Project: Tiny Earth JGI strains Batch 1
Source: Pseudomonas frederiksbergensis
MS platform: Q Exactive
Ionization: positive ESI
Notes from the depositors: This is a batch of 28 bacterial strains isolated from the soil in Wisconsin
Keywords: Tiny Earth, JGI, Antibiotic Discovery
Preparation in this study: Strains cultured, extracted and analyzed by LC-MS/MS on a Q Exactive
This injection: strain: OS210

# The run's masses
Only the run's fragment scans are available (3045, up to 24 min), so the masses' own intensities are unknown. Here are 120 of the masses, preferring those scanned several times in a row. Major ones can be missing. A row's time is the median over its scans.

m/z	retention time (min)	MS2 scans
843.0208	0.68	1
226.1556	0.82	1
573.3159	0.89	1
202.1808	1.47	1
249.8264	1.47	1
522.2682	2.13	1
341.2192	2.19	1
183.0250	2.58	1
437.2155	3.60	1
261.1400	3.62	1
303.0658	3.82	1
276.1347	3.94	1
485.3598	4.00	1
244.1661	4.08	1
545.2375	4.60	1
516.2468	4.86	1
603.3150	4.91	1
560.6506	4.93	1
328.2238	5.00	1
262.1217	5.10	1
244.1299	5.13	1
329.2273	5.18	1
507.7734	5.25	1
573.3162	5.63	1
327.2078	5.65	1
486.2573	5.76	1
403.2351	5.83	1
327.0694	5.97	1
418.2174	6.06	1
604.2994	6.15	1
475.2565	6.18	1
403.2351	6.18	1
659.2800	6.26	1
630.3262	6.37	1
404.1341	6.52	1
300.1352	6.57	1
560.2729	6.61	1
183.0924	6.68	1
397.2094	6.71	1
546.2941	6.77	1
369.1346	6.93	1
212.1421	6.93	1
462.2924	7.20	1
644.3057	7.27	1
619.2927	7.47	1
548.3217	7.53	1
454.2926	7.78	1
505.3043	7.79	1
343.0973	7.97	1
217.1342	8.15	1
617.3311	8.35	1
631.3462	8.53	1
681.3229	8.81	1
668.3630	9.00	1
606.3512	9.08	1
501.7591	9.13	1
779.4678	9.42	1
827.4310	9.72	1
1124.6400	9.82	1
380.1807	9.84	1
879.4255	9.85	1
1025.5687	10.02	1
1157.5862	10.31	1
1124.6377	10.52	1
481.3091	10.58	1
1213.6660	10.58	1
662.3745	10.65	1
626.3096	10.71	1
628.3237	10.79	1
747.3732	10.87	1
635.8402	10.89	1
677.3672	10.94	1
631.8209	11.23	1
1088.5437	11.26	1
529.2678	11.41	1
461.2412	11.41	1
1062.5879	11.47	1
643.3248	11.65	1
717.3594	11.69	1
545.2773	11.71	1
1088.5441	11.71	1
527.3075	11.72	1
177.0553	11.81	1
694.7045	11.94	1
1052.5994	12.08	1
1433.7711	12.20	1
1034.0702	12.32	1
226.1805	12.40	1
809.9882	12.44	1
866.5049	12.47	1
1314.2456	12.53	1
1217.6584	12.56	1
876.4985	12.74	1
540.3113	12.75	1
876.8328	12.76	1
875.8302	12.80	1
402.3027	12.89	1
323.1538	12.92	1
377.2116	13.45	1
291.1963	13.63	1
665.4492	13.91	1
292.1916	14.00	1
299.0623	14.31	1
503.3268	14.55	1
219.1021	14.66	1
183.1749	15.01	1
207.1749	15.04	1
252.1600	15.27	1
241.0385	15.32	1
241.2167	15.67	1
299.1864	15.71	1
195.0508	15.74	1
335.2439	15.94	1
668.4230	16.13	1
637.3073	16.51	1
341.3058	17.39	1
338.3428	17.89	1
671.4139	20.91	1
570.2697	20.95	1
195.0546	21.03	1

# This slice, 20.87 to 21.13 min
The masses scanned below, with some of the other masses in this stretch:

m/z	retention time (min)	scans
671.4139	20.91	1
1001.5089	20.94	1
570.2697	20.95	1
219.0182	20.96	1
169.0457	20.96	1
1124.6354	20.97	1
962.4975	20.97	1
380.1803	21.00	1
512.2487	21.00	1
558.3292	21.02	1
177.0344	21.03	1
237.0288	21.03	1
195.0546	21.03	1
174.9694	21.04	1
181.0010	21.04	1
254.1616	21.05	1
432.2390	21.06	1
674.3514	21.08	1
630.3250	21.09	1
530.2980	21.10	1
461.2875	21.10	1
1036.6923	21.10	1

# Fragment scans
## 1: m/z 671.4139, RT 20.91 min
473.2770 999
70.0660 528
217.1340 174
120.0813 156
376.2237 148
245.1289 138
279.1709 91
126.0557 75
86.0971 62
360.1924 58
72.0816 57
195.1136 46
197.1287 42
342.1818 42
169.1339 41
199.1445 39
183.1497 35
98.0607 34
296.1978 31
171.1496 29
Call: [M+H]+ of C35H54N6O7; a weak lead is CC(C)CC(NC(=O)C(Cc1ccccc1)NC(=O)C1CCCN1C(=O)C1CCCN1C(=O)C(NC(=O)C(N)C(C)C)C(C)C)C(=O)O or something close to it. Likely class: Polypeptides.
Peak formulas, by exact mass:
- 473.2770: C25H37N4O5+
- 376.2237: C20H30N3O4+
- 360.1924: C19H26N3O4+
- 342.1818: C19H24N3O3+
- 279.1709: C15H23N2O3+
- 245.1289: C14H17N2O2+
- 217.1340: C13H17N2O+
- 197.1287: C10H17N2O2+
- 195.1136: C10H15N2O2+
- 169.1339: C9H17N2O+
- 126.0557: C6H8NO2+
- 120.0813: C8H10N+
- 86.0971: C5H12N+
- 72.0816: C4H10N+
- 70.0660: C4H8N+

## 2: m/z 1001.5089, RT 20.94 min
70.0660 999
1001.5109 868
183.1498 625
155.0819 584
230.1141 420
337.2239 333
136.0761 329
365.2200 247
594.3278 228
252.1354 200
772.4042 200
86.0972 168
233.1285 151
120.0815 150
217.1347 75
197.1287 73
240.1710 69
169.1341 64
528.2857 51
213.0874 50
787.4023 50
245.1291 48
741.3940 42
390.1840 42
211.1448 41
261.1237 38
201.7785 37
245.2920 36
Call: [M+H]+ of C50H68N10O12; a weak lead is CCC(C)C(NC(=O)C1CCCN1C(=O)CNC(=O)C1CCCN1C(=O)C(Cc1ccccc1)NC(=O)C1CCCN1C(=O)C(N)Cc1ccc(O)cc1)C(=O)N1CCCC1C(=O)NC(CC(N)=O)C(=O)O or something close to it.
Chance of each structure for C50H68N10O12 [M+H]+:
- CCC(C)C(NC(=O)C1CCCN1C(=O)CNC(=O)C1CCCN1C(=O)C(Cc1ccccc1)NC(=O)C1CCCN1C(=O)C(N)Cc1ccc(O)cc1)C(=O)N1CCCC1C(=O)NC(CC(N)=O)C(=O)O, p=0.41
- other, p=0.59
Peak formulas, by exact mass:
- 1001.5109: precursor
- 787.4023: C37H55N8O11+
- 390.1840: C11H28N5O10+
- 252.1354: C12H18N3O3+
- 245.1291: C14H17N2O2+
- 240.1710: C12H22N3O2+
- 233.1285: C13H17N2O2+
- 230.1141: C9H16N3O4+
- 217.1347: C13H17N2O+
- 213.0874: C9H13N2O4+
- 211.1448: C11H19N2O2+
- 197.1287: C10H17N2O2+
- 183.1498: C10H19N2O+
- 169.1341: C9H17N2O+
- 155.0819: C7H11N2O2+
- 136.0761: C8H10NO+
- 120.0815: C8H10N+
- 86.0972: C5H12N+
- 70.0660: C4H8N+

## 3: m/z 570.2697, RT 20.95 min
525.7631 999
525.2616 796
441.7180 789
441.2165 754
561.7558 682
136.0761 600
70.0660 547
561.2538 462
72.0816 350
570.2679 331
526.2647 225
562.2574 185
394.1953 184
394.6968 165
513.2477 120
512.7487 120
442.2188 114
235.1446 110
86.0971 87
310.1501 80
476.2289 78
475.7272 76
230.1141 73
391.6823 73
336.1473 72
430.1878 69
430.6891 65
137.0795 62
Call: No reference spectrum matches. Formula: undetermined. Low-mass fragments fit 136.0761 C8H10NO+, 86.0971 C5H12N+. Often a marker: 136.0761 (tyrosine immonium); isomers are possible.

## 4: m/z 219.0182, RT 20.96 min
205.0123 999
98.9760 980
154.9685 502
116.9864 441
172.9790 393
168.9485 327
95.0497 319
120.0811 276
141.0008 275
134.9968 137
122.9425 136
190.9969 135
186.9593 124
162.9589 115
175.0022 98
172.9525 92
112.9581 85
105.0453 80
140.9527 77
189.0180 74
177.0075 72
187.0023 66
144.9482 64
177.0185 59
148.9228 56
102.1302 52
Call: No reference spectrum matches. Formula: undetermined. Low-mass fragments fit 105.0453 C6H5N2+.

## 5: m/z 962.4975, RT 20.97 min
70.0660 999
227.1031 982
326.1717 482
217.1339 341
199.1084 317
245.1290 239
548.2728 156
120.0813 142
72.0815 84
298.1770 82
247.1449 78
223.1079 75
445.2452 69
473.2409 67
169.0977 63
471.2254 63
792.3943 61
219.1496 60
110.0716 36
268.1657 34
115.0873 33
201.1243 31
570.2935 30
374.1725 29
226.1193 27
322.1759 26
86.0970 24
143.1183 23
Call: Ion C48H68N9O12+, likely [M+H]+ of C48H67N9O12; structure open.
Chance of each structure for C48H67N9O12 [M+H]+:
- CC(NC(=O)C(N)C(C)C)C(=O)N1CCCC1C(=O)NC(Cc1ccccc1)C(=O)N1CCCC1C(=O)NC(CCC(=O)O)C(=O)NC(C(=O)NC(Cc1ccccc1)C(=O)NCC(=O)O)C(C)C (in silico), p=0.10
- other, p=0.90
Peak formulas, by exact mass:
- 792.3943: C40H54N7O10+
- 326.1717: C15H24N3O5+
- 298.1770: C14H24N3O4+
- 247.1449: C14H19N2O2+
- 245.1290: C14H17N2O2+
- 227.1031: C10H15N2O4+
- 223.1079: C11H15N2O3+
- 219.1496: C13H19N2O+
- 217.1339: C13H17N2O+
- 199.1084: C9H15N2O3+
- 169.0977: C8H13N2O2+
- 120.0813: C8H10N+
- 72.0815: C4H10N+
- 70.0660: C4H8N+

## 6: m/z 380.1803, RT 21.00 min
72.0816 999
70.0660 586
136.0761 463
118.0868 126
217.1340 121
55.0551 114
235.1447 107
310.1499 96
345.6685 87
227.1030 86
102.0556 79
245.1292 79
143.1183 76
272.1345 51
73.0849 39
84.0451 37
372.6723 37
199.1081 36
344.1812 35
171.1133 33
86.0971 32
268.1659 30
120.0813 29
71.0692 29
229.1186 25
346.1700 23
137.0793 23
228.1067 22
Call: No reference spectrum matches. Formula: undetermined. Low-mass fragments fit 143.1183 C7H15N2O+, 136.0761 C8H10NO+, 118.0868 C5H12NO2+, 102.0556 C4H8NO2+. Often a marker: 136.0761 (tyrosine immonium); isomers are possible.

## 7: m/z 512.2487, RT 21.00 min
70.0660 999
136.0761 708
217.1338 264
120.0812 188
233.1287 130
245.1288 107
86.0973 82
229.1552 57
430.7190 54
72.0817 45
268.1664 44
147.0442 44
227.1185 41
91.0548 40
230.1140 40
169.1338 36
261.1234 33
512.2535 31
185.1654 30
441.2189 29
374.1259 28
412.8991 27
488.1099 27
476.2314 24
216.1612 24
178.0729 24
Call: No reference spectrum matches. Formula: undetermined. Low-mass fragments fit 136.0761 C8H10NO+, 120.0812 C8H10N+. Often a marker: 136.0761 (tyrosine immonium), 120.0812 (phenylalanine immonium); isomers are possible.

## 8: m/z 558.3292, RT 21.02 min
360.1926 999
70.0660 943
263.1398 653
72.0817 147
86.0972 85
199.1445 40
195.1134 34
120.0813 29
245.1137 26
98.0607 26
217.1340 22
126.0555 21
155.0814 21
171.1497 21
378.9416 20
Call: [M+H]+ of C29H43N5O6; a weak lead is CC(C)C(N)C(=O)NC(C(=O)N1CCCC1C(=O)N1CCCC1C(=O)NC(Cc1ccccc1)C(=O)O)C(C)C or something close to it.
Chance of each structure for C29H43N5O6 [M+H]+:
- CC(C)C(N)C(=O)NC(C(=O)N1CCCC1C(=O)N1CCCC1C(=O)NC(Cc1ccccc1)C(=O)O)C(C)C, p=0.45
- other, p=0.55
Peak formulas, by exact mass:
- 360.1926: C19H26N3O4+
- 263.1398: C14H19N2O3+
- 86.0972: C5H12N+
- 72.0817: C4H10N+
- 70.0660: C4H8N+

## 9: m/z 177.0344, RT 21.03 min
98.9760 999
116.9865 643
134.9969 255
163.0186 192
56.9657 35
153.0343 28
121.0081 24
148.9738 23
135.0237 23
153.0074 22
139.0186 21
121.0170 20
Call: Likely calcium adduct ion: CaC7H9N2O+.

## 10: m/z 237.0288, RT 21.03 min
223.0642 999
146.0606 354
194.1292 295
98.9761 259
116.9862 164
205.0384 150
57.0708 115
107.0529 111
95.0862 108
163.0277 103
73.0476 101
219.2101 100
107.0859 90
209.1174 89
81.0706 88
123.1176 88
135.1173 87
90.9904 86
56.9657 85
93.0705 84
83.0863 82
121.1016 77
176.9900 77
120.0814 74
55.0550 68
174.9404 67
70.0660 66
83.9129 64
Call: Likely calcium adduct ion: CaC7H12NO4Na+.

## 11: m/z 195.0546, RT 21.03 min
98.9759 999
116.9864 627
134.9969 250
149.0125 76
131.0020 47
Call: Likely calcium adduct ion: CaC5H15O5+.

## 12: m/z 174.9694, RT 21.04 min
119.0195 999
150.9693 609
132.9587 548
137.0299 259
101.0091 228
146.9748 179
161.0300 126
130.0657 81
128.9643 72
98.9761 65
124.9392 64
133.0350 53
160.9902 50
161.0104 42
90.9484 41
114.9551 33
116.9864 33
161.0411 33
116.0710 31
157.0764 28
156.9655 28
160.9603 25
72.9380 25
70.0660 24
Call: Likely iron adduct ion: FeC4H7O4+.

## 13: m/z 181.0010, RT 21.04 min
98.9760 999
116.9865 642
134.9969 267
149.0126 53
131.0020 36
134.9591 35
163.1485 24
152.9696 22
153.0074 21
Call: Likely inorganic or metal-containing ion.

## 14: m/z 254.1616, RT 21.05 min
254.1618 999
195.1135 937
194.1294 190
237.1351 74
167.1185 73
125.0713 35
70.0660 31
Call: [M+H]+ of C11H19N5O2; a weak lead is Verpacamide A, NC(N)=NCCCC1NC(=O)C2CCCN2C1=O or something close to it. Likely class: Carboxylic acids and derivatives.
Peak formulas, by exact mass:
- 254.1618: precursor
- 237.1351: C11H17N4O2+ (loss of NH3)
- 195.1135: C10H15N2O2+ (loss of CH5N3)
- 194.1294: C10H16N3O+ (loss of CH4N2O)
- 167.1185: C9H15N2O+ (loss of C2H5N3O)

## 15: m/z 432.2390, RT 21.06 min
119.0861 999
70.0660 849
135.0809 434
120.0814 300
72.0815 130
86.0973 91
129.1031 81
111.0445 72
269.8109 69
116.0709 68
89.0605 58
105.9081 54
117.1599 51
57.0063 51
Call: Ion formula C24H34NO6+; adduct and structure open.
Peak formulas, by exact mass:
- 135.0809: C9H11O+
- 120.0814: C8H10N+
- 119.0861: C9H11+
- 116.0709: C5H10NO2+
- 111.0445: C6H7O2+
- 86.0973: C5H12N+
- 72.0815: C4H10N+
- 70.0660: C4H8N+

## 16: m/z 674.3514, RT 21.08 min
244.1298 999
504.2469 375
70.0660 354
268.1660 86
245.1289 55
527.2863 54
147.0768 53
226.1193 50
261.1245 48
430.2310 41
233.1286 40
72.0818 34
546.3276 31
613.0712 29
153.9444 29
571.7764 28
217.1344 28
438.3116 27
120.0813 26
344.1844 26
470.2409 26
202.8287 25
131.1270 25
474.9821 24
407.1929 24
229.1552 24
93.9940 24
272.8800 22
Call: [M+H]+ of C32H47N7O9; a weak lead is CC(N)C(=O)NC(C(=O)N1CCCC1C(=O)NC(Cc1ccc(O)cc1)C(=O)N1CCCC1C(=O)NC(CCC(N)=O)C(=O)O)C(C)C or something close to it.
Chance of each structure for C32H47N7O9 [M+H]+:
- CC(N)C(=O)NC(C(=O)N1CCCC1C(=O)NC(Cc1ccc(O)cc1)C(=O)N1CCCC1C(=O)NC(CCC(N)=O)C(=O)O)C(C)C, p=0.32
- other, p=0.68
Peak formulas, by exact mass:
- 504.2469: C24H34N5O7+
- 430.2310: C18H32N5O7+
- 268.1660: C13H22N3O3+
- 261.1245: C14H17N2O3+
- 245.1289: C14H17N2O2+
- 244.1298: C10H18N3O4+
- 226.1193: C10H16N3O3+
- 147.0768: C5H11N2O3+
- 70.0660: C4H8N+

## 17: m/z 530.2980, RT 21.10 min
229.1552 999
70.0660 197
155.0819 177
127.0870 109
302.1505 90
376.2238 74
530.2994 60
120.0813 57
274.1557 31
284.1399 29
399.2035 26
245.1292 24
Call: [M+H]+ of C27H39N5O6; a weak lead is CCC(C)C(NC(=O)C1CCCN1C(=O)C(Cc1ccccc1)NC(=O)C1CCCN1C(=O)CN)C(=O)O or something close to it. Likely class: Polypeptides.
Chance of each structure for C27H39N5O6 [M+H]+:
- CCC(C)C(NC(=O)C1CCCN1C(=O)C(Cc1ccccc1)NC(=O)C1CCCN1C(=O)CN)C(=O)O, p=0.31
- CC(C)CC(NC(=O)C1CCCN1C(=O)C(Cc1ccccc1)NC(=O)C1CCCN1C(=O)CN)C(=O)O, p=0.21
- other, p=0.48
Peak formulas, by exact mass:
- 530.2994: precursor
- 376.2238: C20H30N3O4+
- 302.1505: C16H20N3O3+
- 229.1552: C11H21N2O3+
- 155.0819: C7H11N2O2+
- 127.0870: C6H11N2O+
- 120.0813: C8H10N+
- 70.0660: C4H8N+

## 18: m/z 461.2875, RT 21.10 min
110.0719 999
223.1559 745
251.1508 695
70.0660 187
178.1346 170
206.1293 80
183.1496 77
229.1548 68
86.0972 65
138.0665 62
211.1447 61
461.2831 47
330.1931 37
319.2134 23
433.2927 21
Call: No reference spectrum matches. Formula: undetermined. Low-mass fragments fit 138.0665 C6H8N3O+, 110.0719 C5H8N3+, 86.0972 C5H12N+. Often a marker: 110.0719 (histidine immonium); isomers are possible.

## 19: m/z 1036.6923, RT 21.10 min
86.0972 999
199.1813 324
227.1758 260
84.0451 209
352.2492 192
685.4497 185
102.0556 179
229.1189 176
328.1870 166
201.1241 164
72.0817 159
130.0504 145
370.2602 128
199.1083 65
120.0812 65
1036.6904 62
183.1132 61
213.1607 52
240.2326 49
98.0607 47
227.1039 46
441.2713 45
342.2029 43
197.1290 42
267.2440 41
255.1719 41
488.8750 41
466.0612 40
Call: Ion C53H94N7O13+, likely [M+H]+ of C53H93N7O13; structure open. Likely class: Peptidomimetics.
Peak formulas, by exact mass:
- 1036.6904: precursor
- 685.4497: C32H65N2O13+
- 370.2602: C20H36NO5+
- 352.2492: C20H34NO4+
- 342.2029: C16H28N3O5+
- 328.1870: C15H26N3O5+
- 267.2440: C16H31N2O+
- 255.1719: C13H23N2O3+
- 240.2326: C15H30NO+
- 229.1189: C10H17N2O4+
- 227.1758: C12H23N2O2+
- 213.1607: C11H21N2O2+
- 201.1241: C9H17N2O3+
- 199.1813: C11H23N2O+
- 199.1083: C9H15N2O3+
- 197.1290: C10H17N2O2+
- 183.1132: C9H15N2O2+
- 130.0504: C5H8NO3+
- 120.0812: C8H10N+
- 102.0556: C4H8NO2+
- 98.0607: C5H8NO+
- 86.0972: C5H12N+
- 84.0451: C4H6NO+
- 72.0817: C4H10N+

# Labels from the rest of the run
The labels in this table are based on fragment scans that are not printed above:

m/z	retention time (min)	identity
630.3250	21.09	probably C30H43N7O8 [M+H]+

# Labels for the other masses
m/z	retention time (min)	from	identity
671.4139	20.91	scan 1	tentatively CC(C)CC(NC(=O)C(Cc1ccccc1)NC(=O)C1CCCN1C(=O)C1CCCN1C(=O)C(NC(=O)C(N)C(C)C)C(C)C)C(=O)O or an isomer, C35H54N6O7 [M+H]+
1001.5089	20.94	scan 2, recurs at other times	tentatively CCC(C)C(NC(=O)C1CCCN1C(=O)CNC(=O)C1CCCN1C(=O)C(Cc1ccccc1)NC(=O)C1CCCN1C(=O)C(N)Cc1ccc(O)cc1)C(=O)N1CCCC1C(=O)NC(CC(N)=O)C(=O)O or an isomer, C50H68N10O12 [M+H]+ (perhaps background, or a peak's tail)
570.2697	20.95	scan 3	unlabelled
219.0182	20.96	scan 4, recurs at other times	unlabelled (perhaps background, or a peak's tail)
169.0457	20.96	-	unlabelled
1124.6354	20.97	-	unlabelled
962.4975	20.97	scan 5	probably C48H67N9O12 [M+H]+
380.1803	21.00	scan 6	unlabelled
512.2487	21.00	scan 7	unlabelled
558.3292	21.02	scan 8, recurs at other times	tentatively CC(C)C(N)C(=O)NC(C(=O)N1CCCC1C(=O)N1CCCC1C(=O)NC(Cc1ccccc1)C(=O)O)C(C)C or an isomer, C29H43N5O6 [M+H]+ (perhaps background, or a peak's tail)
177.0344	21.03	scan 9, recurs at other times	probably a calcium adduct ion (perhaps background, or a peak's tail)
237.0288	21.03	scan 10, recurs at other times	probably a calcium adduct ion (perhaps background, or a peak's tail)
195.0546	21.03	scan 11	probably a calcium adduct ion
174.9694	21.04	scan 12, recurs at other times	probably an iron adduct ion (perhaps background, or a peak's tail)
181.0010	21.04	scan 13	probably an inorganic or metal-containing ion
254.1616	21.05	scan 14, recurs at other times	tentatively Verpacamide A or an isomer, C11H19N5O2 [M+H]+ (perhaps background, or a peak's tail)
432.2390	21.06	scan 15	C24H34NO6+
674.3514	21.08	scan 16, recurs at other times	tentatively CC(N)C(=O)NC(C(=O)N1CCCC1C(=O)NC(Cc1ccc(O)cc1)C(=O)N1CCCC1C(=O)NC(CCC(N)=O)C(=O)O)C(C)C or an isomer, C32H47N7O9 [M+H]+ (perhaps background, or a peak's tail)
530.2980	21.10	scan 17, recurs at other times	tentatively CCC(C)C(NC(=O)C1CCCN1C(=O)C(Cc1ccccc1)NC(=O)C1CCCN1C(=O)CN)C(=O)O or an isomer, C27H39N5O6 [M+H]+ (perhaps background, or a peak's tail)
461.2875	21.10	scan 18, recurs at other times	unlabelled (perhaps background, or a peak's tail)
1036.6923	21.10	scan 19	probably C53H93N7O13 [M+H]+